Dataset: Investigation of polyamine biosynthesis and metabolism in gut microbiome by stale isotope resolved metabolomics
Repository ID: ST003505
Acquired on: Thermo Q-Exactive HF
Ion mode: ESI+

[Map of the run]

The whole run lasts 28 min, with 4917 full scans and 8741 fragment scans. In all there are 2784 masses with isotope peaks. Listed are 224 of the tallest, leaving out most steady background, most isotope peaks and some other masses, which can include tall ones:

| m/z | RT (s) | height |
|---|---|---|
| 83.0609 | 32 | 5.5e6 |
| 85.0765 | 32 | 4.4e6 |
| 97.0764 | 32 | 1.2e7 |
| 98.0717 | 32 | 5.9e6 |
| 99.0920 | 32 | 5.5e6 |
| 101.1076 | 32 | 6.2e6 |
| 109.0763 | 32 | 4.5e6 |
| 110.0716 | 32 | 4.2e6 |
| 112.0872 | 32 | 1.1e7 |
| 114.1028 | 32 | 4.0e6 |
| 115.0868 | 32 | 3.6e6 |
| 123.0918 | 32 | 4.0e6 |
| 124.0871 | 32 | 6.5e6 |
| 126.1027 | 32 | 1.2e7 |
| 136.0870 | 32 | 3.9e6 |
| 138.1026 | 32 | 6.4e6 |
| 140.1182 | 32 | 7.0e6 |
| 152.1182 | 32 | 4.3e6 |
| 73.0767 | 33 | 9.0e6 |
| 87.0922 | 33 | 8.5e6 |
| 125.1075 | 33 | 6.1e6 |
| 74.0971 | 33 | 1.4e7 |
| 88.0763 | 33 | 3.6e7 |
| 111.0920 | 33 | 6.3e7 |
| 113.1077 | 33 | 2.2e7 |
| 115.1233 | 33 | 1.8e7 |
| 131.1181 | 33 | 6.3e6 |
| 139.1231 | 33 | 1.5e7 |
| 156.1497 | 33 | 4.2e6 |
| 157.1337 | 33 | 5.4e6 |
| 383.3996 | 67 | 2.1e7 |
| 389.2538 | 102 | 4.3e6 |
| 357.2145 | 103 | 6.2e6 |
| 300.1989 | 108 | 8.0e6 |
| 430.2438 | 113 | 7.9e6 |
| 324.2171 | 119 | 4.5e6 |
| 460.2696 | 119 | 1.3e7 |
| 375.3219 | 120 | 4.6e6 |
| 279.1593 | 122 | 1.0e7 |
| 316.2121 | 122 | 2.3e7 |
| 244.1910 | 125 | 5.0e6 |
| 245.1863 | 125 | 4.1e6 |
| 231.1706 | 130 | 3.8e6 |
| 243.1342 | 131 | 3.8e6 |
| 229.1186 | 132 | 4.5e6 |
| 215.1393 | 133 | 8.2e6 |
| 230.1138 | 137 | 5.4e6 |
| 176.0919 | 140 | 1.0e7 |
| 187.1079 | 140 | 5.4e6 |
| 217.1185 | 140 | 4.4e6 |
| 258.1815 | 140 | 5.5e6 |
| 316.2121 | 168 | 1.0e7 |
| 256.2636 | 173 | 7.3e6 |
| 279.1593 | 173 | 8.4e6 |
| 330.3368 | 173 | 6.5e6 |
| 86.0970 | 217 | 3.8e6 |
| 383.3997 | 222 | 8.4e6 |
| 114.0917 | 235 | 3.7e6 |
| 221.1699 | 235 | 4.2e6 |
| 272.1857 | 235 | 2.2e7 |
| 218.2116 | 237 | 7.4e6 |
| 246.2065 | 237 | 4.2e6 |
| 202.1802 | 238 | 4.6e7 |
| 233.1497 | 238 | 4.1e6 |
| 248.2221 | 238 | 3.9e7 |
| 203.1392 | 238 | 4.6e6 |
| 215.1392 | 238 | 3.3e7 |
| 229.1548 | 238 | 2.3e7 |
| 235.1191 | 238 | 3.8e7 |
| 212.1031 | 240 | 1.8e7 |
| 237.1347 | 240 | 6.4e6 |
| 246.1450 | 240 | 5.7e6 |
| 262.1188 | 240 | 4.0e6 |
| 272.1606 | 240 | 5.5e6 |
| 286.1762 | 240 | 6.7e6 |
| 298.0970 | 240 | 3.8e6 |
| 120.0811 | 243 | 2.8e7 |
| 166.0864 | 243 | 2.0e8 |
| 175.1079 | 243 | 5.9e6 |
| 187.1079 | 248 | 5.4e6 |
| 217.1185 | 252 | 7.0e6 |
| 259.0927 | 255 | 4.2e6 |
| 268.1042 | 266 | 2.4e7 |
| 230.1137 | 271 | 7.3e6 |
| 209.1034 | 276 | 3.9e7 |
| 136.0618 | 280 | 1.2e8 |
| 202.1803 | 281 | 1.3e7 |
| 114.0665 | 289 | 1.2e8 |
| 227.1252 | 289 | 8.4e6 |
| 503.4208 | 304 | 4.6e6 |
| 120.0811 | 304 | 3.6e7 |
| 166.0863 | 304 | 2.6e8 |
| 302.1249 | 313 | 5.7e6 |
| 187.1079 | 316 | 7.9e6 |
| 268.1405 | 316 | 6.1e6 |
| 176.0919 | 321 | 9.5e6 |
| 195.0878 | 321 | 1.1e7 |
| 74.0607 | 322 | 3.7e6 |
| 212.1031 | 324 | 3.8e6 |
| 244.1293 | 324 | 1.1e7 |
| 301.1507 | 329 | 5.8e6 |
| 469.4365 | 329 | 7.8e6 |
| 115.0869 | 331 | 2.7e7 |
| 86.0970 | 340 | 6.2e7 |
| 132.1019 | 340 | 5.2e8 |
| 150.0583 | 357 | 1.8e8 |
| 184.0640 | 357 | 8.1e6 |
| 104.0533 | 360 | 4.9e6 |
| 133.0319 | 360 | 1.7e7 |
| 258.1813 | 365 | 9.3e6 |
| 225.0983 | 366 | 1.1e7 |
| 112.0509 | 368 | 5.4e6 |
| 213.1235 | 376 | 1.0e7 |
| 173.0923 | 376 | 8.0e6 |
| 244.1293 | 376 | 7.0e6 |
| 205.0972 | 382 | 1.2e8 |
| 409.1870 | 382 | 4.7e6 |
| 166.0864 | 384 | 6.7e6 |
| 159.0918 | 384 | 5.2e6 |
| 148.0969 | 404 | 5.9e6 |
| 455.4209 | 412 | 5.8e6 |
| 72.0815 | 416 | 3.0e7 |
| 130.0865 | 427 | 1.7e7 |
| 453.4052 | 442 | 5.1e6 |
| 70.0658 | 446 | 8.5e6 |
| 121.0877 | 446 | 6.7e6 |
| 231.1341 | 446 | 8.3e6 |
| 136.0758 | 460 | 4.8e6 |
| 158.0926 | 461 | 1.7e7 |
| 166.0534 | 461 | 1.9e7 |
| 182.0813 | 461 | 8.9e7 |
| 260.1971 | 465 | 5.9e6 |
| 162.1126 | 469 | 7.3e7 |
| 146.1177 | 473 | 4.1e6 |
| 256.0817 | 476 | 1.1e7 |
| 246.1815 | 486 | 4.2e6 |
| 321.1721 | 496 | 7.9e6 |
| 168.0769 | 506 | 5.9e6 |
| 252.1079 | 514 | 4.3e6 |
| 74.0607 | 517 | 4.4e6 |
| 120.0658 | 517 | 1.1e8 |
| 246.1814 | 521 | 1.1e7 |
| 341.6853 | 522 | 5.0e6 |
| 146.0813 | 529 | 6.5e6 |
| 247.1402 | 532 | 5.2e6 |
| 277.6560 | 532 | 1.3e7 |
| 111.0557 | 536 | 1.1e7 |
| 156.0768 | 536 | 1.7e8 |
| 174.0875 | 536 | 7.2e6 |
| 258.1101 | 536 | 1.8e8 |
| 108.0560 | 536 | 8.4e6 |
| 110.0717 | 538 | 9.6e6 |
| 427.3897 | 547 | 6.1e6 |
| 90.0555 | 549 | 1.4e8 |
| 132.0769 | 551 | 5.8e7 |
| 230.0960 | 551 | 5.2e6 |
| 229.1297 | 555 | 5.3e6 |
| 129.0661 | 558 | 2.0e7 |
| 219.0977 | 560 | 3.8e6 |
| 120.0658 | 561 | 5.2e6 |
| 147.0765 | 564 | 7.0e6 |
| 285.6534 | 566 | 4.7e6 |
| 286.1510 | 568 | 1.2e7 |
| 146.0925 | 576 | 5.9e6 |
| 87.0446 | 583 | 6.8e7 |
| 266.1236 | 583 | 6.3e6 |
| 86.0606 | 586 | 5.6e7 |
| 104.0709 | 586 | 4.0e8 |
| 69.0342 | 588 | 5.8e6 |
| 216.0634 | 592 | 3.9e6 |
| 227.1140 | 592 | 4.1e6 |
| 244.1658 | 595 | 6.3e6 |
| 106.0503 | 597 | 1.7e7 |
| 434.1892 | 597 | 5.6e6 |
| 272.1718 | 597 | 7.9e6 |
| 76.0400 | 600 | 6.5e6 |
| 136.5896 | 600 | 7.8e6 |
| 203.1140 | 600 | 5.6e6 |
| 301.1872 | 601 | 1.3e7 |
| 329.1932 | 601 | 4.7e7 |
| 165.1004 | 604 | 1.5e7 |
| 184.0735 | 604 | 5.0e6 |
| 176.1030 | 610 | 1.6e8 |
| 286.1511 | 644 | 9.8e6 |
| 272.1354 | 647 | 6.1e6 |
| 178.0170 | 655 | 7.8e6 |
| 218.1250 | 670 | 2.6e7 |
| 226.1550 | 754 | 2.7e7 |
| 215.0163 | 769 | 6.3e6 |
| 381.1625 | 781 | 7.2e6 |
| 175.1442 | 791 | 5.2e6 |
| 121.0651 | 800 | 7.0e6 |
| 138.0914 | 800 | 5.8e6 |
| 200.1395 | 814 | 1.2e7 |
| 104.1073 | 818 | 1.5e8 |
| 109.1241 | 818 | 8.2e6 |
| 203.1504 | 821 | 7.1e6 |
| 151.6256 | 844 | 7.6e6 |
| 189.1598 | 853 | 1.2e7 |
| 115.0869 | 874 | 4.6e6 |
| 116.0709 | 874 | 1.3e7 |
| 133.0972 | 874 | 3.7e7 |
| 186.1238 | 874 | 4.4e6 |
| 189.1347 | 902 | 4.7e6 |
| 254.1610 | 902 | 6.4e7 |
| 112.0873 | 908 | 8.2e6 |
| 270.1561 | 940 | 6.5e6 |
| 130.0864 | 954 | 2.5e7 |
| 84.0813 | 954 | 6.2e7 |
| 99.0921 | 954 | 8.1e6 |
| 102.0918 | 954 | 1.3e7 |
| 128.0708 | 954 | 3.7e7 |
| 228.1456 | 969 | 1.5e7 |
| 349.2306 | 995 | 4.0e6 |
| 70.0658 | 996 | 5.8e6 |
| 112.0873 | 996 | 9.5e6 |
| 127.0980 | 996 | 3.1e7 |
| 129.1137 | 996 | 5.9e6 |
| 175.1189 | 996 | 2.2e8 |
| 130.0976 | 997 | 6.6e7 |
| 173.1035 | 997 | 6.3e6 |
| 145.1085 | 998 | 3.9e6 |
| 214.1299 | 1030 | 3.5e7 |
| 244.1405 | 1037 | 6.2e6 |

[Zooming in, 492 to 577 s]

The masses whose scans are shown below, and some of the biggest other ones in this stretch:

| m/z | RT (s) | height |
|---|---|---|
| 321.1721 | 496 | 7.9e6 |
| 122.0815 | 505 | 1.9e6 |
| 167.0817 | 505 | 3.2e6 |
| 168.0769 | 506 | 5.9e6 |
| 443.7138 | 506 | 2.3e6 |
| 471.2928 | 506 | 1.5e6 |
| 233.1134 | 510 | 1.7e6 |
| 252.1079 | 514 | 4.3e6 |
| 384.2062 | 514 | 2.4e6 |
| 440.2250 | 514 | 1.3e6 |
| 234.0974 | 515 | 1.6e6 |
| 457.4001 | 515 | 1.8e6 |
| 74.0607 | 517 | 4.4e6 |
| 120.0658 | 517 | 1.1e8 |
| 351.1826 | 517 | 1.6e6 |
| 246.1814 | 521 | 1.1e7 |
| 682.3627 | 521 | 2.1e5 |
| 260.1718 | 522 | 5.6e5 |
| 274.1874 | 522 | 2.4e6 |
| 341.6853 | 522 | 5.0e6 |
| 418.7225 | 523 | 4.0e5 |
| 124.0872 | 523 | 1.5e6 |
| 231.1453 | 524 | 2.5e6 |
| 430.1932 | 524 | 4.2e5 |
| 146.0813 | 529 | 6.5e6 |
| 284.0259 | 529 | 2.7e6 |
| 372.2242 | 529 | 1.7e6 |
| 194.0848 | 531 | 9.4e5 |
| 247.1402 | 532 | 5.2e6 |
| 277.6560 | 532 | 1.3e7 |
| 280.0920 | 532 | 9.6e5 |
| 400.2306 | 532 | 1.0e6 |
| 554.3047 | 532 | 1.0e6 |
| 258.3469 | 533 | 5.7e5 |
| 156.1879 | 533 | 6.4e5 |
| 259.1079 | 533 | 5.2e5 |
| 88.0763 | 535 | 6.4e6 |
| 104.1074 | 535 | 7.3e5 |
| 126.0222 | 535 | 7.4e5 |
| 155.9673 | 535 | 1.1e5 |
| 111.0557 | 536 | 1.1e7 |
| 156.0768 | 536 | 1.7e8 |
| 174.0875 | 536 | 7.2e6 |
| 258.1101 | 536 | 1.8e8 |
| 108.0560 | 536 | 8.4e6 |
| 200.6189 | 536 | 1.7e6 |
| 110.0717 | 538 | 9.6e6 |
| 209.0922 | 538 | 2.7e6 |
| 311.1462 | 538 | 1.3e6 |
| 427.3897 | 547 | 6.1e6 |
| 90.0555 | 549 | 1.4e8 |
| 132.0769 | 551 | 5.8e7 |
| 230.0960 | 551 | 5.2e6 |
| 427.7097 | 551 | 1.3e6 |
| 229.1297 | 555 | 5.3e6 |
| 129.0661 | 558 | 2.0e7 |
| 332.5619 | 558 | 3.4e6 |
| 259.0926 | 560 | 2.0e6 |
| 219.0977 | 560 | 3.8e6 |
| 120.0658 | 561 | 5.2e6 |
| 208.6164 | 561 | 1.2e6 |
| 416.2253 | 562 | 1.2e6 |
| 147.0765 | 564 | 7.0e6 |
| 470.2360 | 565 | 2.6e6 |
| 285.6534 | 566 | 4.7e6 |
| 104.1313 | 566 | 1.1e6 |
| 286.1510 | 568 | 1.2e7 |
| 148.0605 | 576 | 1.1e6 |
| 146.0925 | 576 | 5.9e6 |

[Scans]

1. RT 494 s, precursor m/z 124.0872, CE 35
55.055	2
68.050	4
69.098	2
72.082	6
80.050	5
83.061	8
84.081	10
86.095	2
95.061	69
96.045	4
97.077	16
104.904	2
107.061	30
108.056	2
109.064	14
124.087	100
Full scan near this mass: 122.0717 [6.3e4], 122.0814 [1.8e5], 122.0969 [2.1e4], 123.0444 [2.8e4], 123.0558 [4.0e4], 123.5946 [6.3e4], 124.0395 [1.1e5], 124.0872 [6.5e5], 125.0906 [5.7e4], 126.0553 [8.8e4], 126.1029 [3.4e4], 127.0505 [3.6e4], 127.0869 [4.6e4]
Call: The ion is C6H10N3+. May be an in-source fragment.
Fragment ions:
  68.050 = C4H6N+ (C2H4N2 lost)
  80.050 = C5H6N+ (CH4N2 lost)
  83.061 = C4H7N2+ (C2H3N lost)
  84.081 = C5H10N+ (CN2 lost)
  95.061 = C5H7N2+ (CH3N lost)
  97.077 = C5H9N2+ (HCN lost)
  107.061 = C6H7N2+ (NH3 lost)
  109.064 = C5H7N3+•
  124.087 = C6H10N3+ precursor

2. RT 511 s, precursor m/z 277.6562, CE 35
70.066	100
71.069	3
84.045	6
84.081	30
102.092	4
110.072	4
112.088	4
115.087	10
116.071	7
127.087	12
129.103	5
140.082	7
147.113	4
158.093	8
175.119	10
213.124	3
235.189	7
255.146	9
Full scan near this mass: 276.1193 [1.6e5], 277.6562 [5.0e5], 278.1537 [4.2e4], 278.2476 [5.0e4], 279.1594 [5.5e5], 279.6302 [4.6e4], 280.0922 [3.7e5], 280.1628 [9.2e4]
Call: By mass alone: 70.066 C4H8N+.

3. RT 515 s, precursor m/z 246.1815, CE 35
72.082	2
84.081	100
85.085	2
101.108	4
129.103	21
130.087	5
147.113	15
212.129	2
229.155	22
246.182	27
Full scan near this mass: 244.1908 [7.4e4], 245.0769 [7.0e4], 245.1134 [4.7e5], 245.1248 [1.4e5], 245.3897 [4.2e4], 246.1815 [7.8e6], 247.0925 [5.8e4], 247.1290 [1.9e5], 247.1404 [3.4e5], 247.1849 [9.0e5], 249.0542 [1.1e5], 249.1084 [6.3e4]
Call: Ion C11H24N3O3+, likely [M+H]+ of C11H23N3O3; structure open. Class: Carboxylic acids and derivatives.
Fragment ions:
  84.081 = C5H10N+
  101.108 = C5H13N2+
  129.103 = C6H13N2O+
  130.087 = C6H12NO2+
  147.113 = C6H15N2O2+ (C5H9NO lost)
  229.155 = C11H21N2O3+ (NH3 lost)
  246.182 = C11H24N3O3+ precursor

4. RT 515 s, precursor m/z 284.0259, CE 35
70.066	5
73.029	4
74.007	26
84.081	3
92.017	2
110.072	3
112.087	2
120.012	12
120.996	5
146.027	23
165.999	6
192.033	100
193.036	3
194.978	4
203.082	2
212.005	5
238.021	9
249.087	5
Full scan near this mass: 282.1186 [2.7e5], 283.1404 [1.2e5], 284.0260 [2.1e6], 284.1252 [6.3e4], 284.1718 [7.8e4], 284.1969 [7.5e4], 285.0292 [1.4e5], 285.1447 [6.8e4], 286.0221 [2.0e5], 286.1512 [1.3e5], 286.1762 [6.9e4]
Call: Ion C8H14NO6S2+, likely [M+H]+ of C8H13NO6S2; structure open.
Fragment ions:
  70.066 = C4H8N+
  73.029 = C3H5O2+
  74.007 = C2H4NS+
  120.012 = C3H6NO2S+
  120.996 = C3H5O3S+
  146.027 = C5H8NO2S+
  165.999 = C4H8NO2S2+
  192.033 = C6H10NO4S+ (C2H4O2S lost)
  212.005 = C5H10NO4S2+ (C3H4O2 lost)
  238.021 = C7H12NO4S2+ (CH2O2 lost)
Ranked candidates for C8H13NO6S2 [M+H]+:
  CC(O)C(=O)NC(CSSCC(=O)O)C(=O)O (in silico) (0.12)
  something else (0.88)

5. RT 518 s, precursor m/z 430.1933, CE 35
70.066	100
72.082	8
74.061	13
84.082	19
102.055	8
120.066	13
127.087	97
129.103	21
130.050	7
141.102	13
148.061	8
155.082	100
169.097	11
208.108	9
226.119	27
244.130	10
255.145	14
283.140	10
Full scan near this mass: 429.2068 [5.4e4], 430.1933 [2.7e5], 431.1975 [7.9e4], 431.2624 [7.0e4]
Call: Ion C17H28N5O8+, likely [M+H]+ of C17H27N5O8; structure open.
Fragment ions:
  70.066 = C4H8N+
  72.082 = C4H10N+
  74.061 = C3H8NO+
  84.082 = C5H10N+
  102.055 = C4H8NO2+
  120.066 = C4H10NO3+
  127.087 = C6H11N2O+
  129.103 = C6H13N2O+
  130.050 = C5H8NO3+
  141.102 = C7H13N2O+
  148.061 = C5H10NO4+
  155.082 = C7H11N2O2+
  169.097 = C8H13N2O2+
  208.108 = C10H14N3O2+
  226.119 = C10H16N3O3+
  244.130 = C10H18N3O4+
  283.140 = C11H23O8+
Ranked candidates for C17H27N5O8 [M+H]+:
  CC(NC(=O)C1CCCN1C(=O)CN)C(=O)NCC(=O)NC(CCC(=O)O)C(=O)O (in silico) (0.22)
  something else (0.78)

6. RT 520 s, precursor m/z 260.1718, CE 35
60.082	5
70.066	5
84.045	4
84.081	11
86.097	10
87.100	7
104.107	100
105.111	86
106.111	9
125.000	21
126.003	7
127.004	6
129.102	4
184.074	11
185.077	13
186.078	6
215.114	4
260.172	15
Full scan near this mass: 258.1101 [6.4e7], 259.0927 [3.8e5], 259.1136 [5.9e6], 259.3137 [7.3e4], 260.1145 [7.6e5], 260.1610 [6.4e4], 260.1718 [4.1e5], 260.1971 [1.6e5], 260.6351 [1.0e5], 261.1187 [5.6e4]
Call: No annotation. The spectrum may be mixed.

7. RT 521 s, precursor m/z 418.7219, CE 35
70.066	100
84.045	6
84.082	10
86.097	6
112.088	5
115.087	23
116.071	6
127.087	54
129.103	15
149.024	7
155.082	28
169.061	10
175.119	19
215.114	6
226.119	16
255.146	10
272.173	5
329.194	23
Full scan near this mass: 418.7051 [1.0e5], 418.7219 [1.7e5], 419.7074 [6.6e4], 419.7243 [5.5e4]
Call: By mass alone: 169.061 C7H9N2O3+, 155.082 C7H11N2O2+, 129.103 C6H13N2O+, 127.087 C6H11N2O+, 116.071 C5H10NO2+, 115.087 C5H11N2O+, 112.088 C5H10N3+, 86.097 C5H12N+, 84.082 C5H10N+, 84.045 C4H6NO+, 70.066 C4H8N+.

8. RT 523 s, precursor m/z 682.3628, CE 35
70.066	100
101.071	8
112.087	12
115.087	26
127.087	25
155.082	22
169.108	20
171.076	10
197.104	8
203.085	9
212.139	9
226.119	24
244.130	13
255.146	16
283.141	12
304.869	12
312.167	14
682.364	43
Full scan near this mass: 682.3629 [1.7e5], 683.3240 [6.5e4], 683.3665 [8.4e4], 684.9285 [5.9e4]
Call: Tentative formulas, best first: C34H46F2N9O4+, score 0.88. Top candidate: [M+H]+ of C34H45F2N9O4. Under C34H46F2N9O4+: fragment formulas: 312.167 C13H22N5O4+, 283.141 C12H19N4O4+, 255.146 C11H19N4O3+, 197.104 C8H13N4O2+, 171.076 C7H11N2O3+, 169.108 C7H13N4O+, 155.082 C7H11N2O2+, 127.087 C6H11N2O+, 115.087 C5H11N2O+, 112.087 C5H10N3+, 101.071 C4H9N2O+, 70.066 C4H8N+.

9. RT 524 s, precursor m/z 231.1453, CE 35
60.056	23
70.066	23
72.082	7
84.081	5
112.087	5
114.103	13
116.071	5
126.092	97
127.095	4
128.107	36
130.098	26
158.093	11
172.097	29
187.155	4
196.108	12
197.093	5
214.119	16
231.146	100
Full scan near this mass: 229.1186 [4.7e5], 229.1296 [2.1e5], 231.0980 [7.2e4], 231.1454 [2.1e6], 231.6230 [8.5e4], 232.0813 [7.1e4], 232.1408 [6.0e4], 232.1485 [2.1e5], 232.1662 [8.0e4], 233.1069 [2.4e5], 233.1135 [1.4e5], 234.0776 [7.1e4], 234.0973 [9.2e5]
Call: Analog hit: Octopine | CC(NC(CCCN=C(N)N)C(=O)O)C(=O)O | [M+H]+ | delta -15.9949 | -O. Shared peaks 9, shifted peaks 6. So [M+H]+ of C9H18N4O3. Most simply one oxygen fewer (a deoxy form), position undetermined. The formula is firmer than the structure.
Fragment ions:
  70.066 = C4H8N+
  72.082 = C4H10N+
  112.087 = C5H10N3+
  114.103 = C5H12N3+
  116.071 = C5H10NO2+
  126.092 = C7H12NO+
  128.107 = C7H14NO+
  130.098 = C5H12N3O+
  158.093 = C6H12N3O2+ (C3H7NO lost)
  172.097 = C8H14NO3+ (CH5N3 lost)
  214.119 = C9H16N3O3+ (NH3 lost)
  231.146 = C9H19N4O3+ precursor

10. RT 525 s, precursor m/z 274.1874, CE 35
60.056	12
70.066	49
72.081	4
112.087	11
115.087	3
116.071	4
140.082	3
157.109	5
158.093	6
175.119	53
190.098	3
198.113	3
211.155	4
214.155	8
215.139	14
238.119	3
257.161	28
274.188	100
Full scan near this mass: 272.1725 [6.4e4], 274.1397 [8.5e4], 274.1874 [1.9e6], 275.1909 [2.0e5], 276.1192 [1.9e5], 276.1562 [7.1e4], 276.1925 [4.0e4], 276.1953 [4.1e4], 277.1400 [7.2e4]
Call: Ion C11H24N5O3+, likely [M+H]+ of C11H23N5O3; structure open.
Fragment ions:
  70.066 = C4H8N+
  72.081 = C4H10N+
  112.087 = C5H10N3+
  115.087 = C5H11N2O+
  116.071 = C5H10NO2+
  140.082 = C6H10N3O+
  157.109 = C6H13N4O+
  158.093 = C6H12N3O2+
  175.119 = C6H15N4O2+ (C5H9NO lost)
  211.155 = C10H19N4O+ (CH5NO2 lost)
  214.155 = C10H20N3O2+ (CH4N2O lost)
  215.139 = C10H19N2O3+ (CH5N3 lost)
  257.161 = C11H21N4O3+ (NH3 lost)
  274.188 = C11H24N5O3+ precursor
Ranked candidates for C11H23N5O3 [M+H]+:
  Arg-Val, CC(C)C(NC(=O)C(N)CCCNC(=N)N)C(=O)O (0.20)
  something else (0.80)

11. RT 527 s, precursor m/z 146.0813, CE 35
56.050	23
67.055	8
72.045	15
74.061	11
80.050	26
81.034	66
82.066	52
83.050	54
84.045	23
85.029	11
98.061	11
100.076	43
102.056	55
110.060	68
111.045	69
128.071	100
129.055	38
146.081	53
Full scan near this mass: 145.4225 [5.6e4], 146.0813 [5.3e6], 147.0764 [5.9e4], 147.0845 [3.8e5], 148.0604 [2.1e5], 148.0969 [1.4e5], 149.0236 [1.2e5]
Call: The ion is C6H12NO3+.
Fragment ions:
  56.050 = C3H6N+ (C3H6O3 lost)
  67.055 = C5H7+ (CH5NO3 lost)
  72.045 = C3H6NO+ (C3H6O2 lost)
  74.061 = C3H8NO+ (C3H4O2 lost)
  80.050 = C5H6N+
  81.034 = C5H5O+
  82.066 = C5H8N+ (CH2O2 + H2O lost)
  83.050 = C5H7O+ (CH5NO2 lost)
  84.045 = C4H6NO+ (C2H6O2 lost)
  85.029 = C4H5O2+ (C2H7NO lost)
  98.061 = C5H8NO+ (CH4O2 lost)
  100.076 = C5H10NO+ (CH2O2 lost)
  102.056 = C4H8NO2+ (C2H4O lost)
  110.060 = C6H8NO+ (2 H2O lost)
  111.045 = C6H7O2+ (H2O + NH3 lost)
  128.071 = C6H10NO2+ (H2O lost)
  129.055 = C6H9O3+ (NH3 lost)
  146.081 = C6H12NO3+ precursor

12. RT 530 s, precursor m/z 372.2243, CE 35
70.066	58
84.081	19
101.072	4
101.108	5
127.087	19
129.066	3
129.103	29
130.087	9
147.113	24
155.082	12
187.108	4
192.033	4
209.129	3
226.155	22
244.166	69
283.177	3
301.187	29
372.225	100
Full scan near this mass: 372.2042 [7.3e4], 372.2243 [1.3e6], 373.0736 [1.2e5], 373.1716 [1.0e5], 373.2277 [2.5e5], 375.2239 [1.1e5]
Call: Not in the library, but it fragments like alanylprolyllysine (CC(N)C(=O)N1CCCC1C(=O)NC(CCCCN)C(=O)O) offset by +57.0215 = +C2H3NO. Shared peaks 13, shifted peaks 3. Likely C16H29N5O5, observed as [M+H]+. The scaffold is a hypothesis.
Fragment ions:
  70.066 = C4H8N+
  84.081 = C5H10N+
  101.108 = C5H13N2+
  127.087 = C6H11N2O+
  129.103 = C6H13N2O+
  130.087 = C6H12NO2+
  147.113 = C6H15N2O2+
  155.082 = C7H11N2O2+
  187.108 = C8H15N2O3+
  209.129 = C11H17N2O2+
  226.155 = C11H20N3O2+
  244.166 = C11H22N3O3+
  283.177 = C13H23N4O3+ (C3H7NO2 lost)
  301.187 = C13H25N4O4+ (C3H5NO lost)
  372.225 = C16H30N5O5+ precursor

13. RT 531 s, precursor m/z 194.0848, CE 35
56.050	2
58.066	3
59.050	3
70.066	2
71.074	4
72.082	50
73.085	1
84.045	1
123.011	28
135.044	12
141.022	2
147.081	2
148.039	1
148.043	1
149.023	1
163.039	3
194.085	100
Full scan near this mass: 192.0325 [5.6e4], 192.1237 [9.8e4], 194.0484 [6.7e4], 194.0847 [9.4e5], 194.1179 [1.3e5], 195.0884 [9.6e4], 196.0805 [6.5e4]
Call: [M+H-H2O]+ of C7H17NO4S; a weak lead is 3-[2-hydroxypropyl(methyl)amino]propane-1-sulfonic acid, CC(O)CN(C)CCCS(=O)(=O)O or something close to it.
Fragment ions:
  56.050 = C3H6N+
  58.066 = C3H8N+
  59.050 = C3H7O+
  72.082 = C4H10N+
  123.011 = C3H7O3S+ (C4H9N lost)
  194.085 = C7H16NO3S+ precursor
Ranked candidates for C7H17NO4S [M+H-H2O]+:
  3-[2-hydroxypropyl(methyl)amino]propane-1-sulfonic acid, CC(O)CN(C)CCCS(=O)(=O)O (0.27)
  C[N+](C)(CCO)CCCS(=O)(=O)[O-] (0.03)
  something else (0.70)

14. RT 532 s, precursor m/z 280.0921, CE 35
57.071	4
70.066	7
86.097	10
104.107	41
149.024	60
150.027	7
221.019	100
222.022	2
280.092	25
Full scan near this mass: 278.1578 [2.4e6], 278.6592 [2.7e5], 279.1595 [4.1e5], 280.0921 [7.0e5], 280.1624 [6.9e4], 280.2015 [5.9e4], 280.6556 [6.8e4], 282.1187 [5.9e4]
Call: [M+Na]+ of C8H20NO6P: Glycero-3-phosphocholine, C[N+](C)(C)CCOP(=O)([O-])OCC(O)CO.
Fragment ions:
  70.066 = C4H8N+
  86.097 = C5H12N+
  104.107 = C5H14NO+ choline
  221.019 = C5H11NaO6P+ (piece *CCOP(=O)([O-])OCC(O)CO)
  280.092 = C8H20NNaO6P+ precursor
Ranked candidates for C8H20NO6P [M+Na]+:
  Glycero-3-phosphocholine, C[N+](C)(C)CCOP(=O)([O-])OCC(O)CO (0.90)
  beta-glycerylphosphocholine, C[N+](C)(C)CCOP(=O)([O-])OC(CO)CO (0.04)
  something else (0.06)

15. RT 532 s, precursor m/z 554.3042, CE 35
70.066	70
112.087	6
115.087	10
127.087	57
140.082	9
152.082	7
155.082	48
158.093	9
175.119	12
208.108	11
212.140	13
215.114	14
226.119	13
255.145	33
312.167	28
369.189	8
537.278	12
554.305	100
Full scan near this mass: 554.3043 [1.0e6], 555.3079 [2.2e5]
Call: [M+H]+ of C23H39N9O7; a weak lead is CC(NC(=O)C1CCCN1C(=O)CN)C(=O)NCC(=O)N1CCCC1C(=O)NC(CCCN=C(N)N)C(=O)O or something close to it. Class: Polypeptides.
Fragment ions:
  70.066 = C4H8N+
  112.087 = C5H10N3+
  115.087 = C5H11N2O+
  127.087 = C6H11N2O+
  140.082 = C6H10N3O+
  152.082 = C7H10N3O+
  155.082 = C7H11N2O2+
  158.093 = C6H12N3O2+
  175.119 = C6H15N4O2+
  208.108 = C10H14N3O2+
  212.140 = C10H18N3O2+
  215.114 = C8H15N4O3+
  226.119 = C10H16N3O3+
  312.167 = C13H22N5O4+
  369.189 = C15H25N6O5+
  554.305 = C23H40N9O7+ precursor
Ranked candidates for C23H39N9O7 [M+H]+:
  CC(NC(=O)C1CCCN1C(=O)CN)C(=O)NCC(=O)N1CCCC1C(=O)NC(CCCN=C(N)N)C(=O)O (0.15)
  something else (0.85)

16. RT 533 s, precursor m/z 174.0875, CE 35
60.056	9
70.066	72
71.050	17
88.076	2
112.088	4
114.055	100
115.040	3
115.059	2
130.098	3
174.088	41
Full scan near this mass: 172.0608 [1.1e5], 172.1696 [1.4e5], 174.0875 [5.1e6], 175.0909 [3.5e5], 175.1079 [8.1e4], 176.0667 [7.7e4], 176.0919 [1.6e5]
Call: Ion C6H12N3O3+, likely [M+H]+ of C6H11N3O3; structure open. Class: Carboxylic acids and derivatives.
Fragment ions:
  70.066 = C4H8N+
  71.050 = C4H7O+
  114.055 = C5H8NO2+ (CH4N2O lost)
  174.088 = C6H12N3O3+ precursor
Ranked candidates for C6H11N3O3 [M+H]+:
  2-oxoarginine, N=C(N)NCCCC(=O)C(=O)O (0.54)
  something else (0.46)

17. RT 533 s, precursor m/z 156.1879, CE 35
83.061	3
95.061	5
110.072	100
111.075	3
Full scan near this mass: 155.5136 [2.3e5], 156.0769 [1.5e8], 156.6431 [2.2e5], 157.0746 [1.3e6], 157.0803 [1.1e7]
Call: Unassigned. The spectrum may be mixed.

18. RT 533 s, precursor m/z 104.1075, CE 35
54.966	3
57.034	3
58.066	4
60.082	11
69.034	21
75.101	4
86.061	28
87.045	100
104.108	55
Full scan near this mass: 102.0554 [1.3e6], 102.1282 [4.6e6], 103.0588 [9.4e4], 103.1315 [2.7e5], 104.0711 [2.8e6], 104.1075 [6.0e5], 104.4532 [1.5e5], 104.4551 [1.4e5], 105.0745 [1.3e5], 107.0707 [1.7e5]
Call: Comes out with scan 14, whose fragments include this mass, so it may be a piece broken off in the ion source. Without that clue: The ion is C5H14NO+. May be an in-source fragment. Much of the strong signal is not assigned to this ion. The spectrum may be mixed.

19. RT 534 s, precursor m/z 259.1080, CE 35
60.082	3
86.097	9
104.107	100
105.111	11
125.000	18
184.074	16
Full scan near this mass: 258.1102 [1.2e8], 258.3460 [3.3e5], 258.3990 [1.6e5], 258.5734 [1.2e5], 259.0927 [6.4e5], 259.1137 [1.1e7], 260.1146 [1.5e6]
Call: By mass alone: 104.107 C5H14NO+, 86.097 C5H12N+. Tentative formulas, best first: C14H15N2O3+, score 0.63. Top candidate: [M+H]+ of C14H14N2O3. The spectrum may be mixed.

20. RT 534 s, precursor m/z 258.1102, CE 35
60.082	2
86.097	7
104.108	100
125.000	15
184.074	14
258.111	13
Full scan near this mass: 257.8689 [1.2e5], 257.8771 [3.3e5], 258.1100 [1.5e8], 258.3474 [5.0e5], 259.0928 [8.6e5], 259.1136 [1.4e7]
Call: Comes out with scan 14, and together they fit one molecule, C8H20NO6P, as [M+Na]+ there and [M+H]+ here. Without that clue: Putatively Glycero-3-phosphocholine (C8H21NO6P, [M]+): C[N+](C)(C)CCOP(=O)(O)OCC(O)CO.
Fragment ions:
  60.082 = C3H10N+
  86.097 = C5H12N+
  104.108 = C5H14NO+
  125.000 = C2H6O4P+
  184.074 = C5H15NO4P+ (C3H6O2 lost)
  258.111 = C8H21NO6P+ precursor

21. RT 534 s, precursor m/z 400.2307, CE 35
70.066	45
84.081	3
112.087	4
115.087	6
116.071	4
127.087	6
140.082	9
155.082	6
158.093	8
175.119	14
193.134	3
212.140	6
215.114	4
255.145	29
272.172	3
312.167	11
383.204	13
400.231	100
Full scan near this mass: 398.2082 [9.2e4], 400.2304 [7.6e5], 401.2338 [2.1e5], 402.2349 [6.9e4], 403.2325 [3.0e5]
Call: Ion C16H30N7O5+, likely [M+H]+ of C16H29N7O5; structure open.
Fragment ions:
  70.066 = C4H8N+
  84.081 = C5H10N+
  112.087 = C5H10N3+
  115.087 = C5H11N2O+
  116.071 = C5H10NO2+
  127.087 = C6H11N2O+
  140.082 = C6H10N3O+
  155.082 = C7H11N2O2+
  158.093 = C6H12N3O2+
  175.119 = C6H15N4O2+
  193.134 = C11H17N2O+
  212.140 = C10H18N3O2+
  215.114 = C8H15N4O3+
  255.145 = C11H19N4O3+
  312.167 = C13H22N5O4+ (C3H8N2O lost)
  400.231 = C16H30N7O5+ precursor

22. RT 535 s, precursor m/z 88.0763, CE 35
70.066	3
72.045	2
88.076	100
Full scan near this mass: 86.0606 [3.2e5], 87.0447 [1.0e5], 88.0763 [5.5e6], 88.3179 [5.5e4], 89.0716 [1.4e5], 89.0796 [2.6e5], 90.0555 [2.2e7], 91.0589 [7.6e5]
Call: Ion C4H10NO+, likely [M+H]+ of C4H9NO; structure open.
Fragment ions:
  70.066 = C4H8N+ (H2O lost)
  72.045 = C3H6NO+ (CH4 lost)
  88.076 = C4H10NO+ precursor

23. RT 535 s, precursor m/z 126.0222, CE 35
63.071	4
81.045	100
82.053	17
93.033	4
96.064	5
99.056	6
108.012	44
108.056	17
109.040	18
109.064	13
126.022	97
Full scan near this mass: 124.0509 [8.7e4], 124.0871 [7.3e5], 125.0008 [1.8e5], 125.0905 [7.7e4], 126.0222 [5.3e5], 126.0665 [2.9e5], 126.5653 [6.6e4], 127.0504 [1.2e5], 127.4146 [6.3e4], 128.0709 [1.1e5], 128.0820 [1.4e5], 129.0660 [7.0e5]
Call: Mass differences fit H2O to 108.012.

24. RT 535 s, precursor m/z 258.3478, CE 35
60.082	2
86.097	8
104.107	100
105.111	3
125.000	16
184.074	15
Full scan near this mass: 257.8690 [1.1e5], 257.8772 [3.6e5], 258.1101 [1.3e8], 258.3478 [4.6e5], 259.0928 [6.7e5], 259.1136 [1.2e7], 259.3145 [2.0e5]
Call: No annotation. The spectrum may be mixed.

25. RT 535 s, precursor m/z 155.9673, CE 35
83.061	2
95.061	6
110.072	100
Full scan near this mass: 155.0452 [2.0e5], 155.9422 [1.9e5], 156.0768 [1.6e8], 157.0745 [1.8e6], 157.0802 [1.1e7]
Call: Unassigned. The spectrum may be mixed.

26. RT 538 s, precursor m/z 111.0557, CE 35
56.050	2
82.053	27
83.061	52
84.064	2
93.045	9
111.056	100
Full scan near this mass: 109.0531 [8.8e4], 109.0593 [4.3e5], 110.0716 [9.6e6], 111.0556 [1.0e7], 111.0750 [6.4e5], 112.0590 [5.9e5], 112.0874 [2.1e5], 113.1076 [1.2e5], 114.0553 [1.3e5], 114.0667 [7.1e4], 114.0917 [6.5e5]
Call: The ion is C5H7N2O+. Class: Azoles.
Fragment ions:
  83.061 = C4H7N2+ (CO lost)
  93.045 = C5H5N2+ (H2O lost)
  111.056 = C5H7N2O+ precursor

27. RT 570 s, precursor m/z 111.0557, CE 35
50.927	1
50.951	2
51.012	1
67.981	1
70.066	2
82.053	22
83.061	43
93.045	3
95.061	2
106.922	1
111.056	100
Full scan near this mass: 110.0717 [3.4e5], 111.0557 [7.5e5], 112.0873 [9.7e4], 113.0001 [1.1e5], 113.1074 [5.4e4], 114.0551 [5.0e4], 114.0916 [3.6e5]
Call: Ion C5H7N2O+, likely [M+H]+ of C5H6N2O; structure open. Class: Azoles.
Fragment ions:
  83.061 = C4H7N2+ (CO lost)
  93.045 = C5H5N2+ (H2O lost)
  111.056 = C5H7N2O+ precursor
Ranked candidates for C5H6N2O [M+H]+:
  Imidazole-4-acetaldehyde, O=CCc1c[nH]cn1 (0.20)
  something else (0.80)

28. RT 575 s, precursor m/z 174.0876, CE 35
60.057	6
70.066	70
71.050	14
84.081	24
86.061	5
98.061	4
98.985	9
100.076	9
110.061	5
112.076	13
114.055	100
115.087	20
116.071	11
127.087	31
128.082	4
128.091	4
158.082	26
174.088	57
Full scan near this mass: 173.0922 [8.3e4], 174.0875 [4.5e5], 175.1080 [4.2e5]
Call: Ion C6H12N3O3+, likely [M+H]+ of C6H11N3O3; structure open.
Fragment ions:
  70.066 = C4H8N+
  71.050 = C4H7O+
  84.081 = C5H10N+ (CH2N2O3 lost)
  86.061 = C4H8NO+ (C2H4N2O2 lost)
  98.061 = C5H8NO+ (CH4N2O2 lost)
  100.076 = C5H10NO+ (CH2N2O2 lost)
  114.055 = C5H8NO2+ (CH4N2O lost)
  115.087 = C5H11N2O+ (CHNO2 lost)
  116.071 = C5H10NO2+ (CH2N2O lost)
  128.082 = C5H10N3O+ (CH2O2 lost)
  174.088 = C6H12N3O3+ precursor
Ranked candidates for C6H11N3O3 [M+H]+:
  2-oxoarginine, N=C(N)NCCCC(=O)C(=O)O (0.49)
  something else (0.51)

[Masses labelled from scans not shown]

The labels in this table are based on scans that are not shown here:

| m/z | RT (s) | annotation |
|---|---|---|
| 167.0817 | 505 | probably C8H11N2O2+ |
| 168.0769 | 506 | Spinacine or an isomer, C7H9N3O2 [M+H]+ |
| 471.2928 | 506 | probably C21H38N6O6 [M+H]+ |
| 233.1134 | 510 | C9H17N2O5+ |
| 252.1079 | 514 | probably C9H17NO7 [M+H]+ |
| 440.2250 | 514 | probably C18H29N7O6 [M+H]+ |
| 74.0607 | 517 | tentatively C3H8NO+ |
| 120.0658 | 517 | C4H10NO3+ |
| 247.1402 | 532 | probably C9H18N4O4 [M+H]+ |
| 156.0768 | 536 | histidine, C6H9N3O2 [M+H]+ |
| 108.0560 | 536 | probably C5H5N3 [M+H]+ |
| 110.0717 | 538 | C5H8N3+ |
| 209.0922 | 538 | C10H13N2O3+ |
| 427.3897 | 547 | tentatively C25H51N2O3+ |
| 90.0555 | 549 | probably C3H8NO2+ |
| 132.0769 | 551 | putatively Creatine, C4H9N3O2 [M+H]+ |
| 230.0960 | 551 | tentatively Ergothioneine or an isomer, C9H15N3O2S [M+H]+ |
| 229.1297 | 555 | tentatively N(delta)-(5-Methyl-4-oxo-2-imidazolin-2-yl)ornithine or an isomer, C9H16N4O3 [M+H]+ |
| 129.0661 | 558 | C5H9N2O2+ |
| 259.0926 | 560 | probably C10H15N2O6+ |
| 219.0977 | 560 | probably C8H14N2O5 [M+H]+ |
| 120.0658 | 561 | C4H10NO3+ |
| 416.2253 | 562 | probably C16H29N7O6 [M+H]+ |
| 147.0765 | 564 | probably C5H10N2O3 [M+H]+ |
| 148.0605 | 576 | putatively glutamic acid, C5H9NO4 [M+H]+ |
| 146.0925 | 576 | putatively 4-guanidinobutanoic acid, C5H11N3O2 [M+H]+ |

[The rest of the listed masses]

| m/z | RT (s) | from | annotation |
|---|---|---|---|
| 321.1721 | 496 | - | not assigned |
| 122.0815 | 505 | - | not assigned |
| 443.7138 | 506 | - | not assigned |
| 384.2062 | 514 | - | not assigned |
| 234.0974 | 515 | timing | probably [M+H-H2O]+ of the molecule that gives 252.1079 (C9H17NO7) |
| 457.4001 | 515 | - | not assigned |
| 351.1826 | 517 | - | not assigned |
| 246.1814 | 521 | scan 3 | probably C11H23N3O3 [M+H]+ |
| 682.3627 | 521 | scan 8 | not assigned |
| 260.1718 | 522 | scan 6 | not assigned |
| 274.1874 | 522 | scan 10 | probably C11H23N5O3 [M+H]+ |
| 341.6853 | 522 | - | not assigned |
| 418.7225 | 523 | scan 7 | not assigned |
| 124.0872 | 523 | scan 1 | C6H10N3+ |
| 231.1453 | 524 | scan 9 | probably C9H18N4O3 [M+H]+ |
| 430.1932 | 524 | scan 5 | probably C17H27N5O8 [M+H]+ |
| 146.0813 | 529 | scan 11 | C6H12NO3+ |
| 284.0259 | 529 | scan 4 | probably C8H13NO6S2 [M+H]+ |
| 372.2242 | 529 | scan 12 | probably C16H29N5O5 [M+H]+ |
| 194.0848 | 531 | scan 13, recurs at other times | tentatively 3-[2-hydroxypropyl(methyl)amino]propane-1-sulfonic acid or an isomer, C7H17NO4S [M+H-H2O]+, usually a lab contaminant (perhaps background, or a peak's tail) |
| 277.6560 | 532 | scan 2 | not assigned |
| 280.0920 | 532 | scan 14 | Glycero-3-phosphocholine, C8H20NO6P [M+Na]+ |
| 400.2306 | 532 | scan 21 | probably C16H29N7O5 [M+H]+ |
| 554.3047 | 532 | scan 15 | tentatively CC(NC(=O)C1CCCN1C(=O)CN)C(=O)NCC(=O)N1CCCC1C(=O)NC(CCCN=C(N)N)C(=O)O or an isomer, C23H39N9O7 [M+H]+ |
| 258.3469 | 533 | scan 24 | not assigned |
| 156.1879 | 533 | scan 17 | not assigned |
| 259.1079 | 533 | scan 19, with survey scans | probably an isotope peak of 258.1101 |
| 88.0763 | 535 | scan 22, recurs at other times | probably C4H9NO [M+H]+ (perhaps background, or a peak's tail) |
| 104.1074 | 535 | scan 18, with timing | C5H14NO+, probably an in-source fragment of the molecule that gives 258.1101 (putatively Glycero-3-phosphocholine) |
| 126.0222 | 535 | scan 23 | not assigned |
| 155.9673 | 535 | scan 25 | not assigned |
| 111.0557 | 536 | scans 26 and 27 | probably C5H6N2O [M+H]+ |
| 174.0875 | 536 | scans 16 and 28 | probably C6H11N3O3 [M+H]+ |
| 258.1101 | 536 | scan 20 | putatively Glycero-3-phosphocholine, C8H21NO6P [M]+ |
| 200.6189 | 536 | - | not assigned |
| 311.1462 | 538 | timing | probably [2M+H]+ of the molecule that gives 156.0768 (histidine) |
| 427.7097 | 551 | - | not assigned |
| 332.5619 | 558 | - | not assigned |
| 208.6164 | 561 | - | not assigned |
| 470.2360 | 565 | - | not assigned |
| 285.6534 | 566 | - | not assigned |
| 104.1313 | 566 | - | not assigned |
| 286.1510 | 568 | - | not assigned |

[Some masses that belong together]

- At 514 s, 2 masses probably come from one molecule, C9H17NO7: 252.1079 [M+H]+ and 234.0974 [M+H-H2O]+.
- At 536 s, 2 masses probably come from one molecule, putatively Glycero-3-phosphocholine (C8H21NO6P): 258.1101 [M]+ and 104.1074 fragment.
- At 536 s, 2 masses probably come from one molecule, histidine (C6H9N3O2): 156.0768 [M+H]+ and 311.1462 [2M+H]+.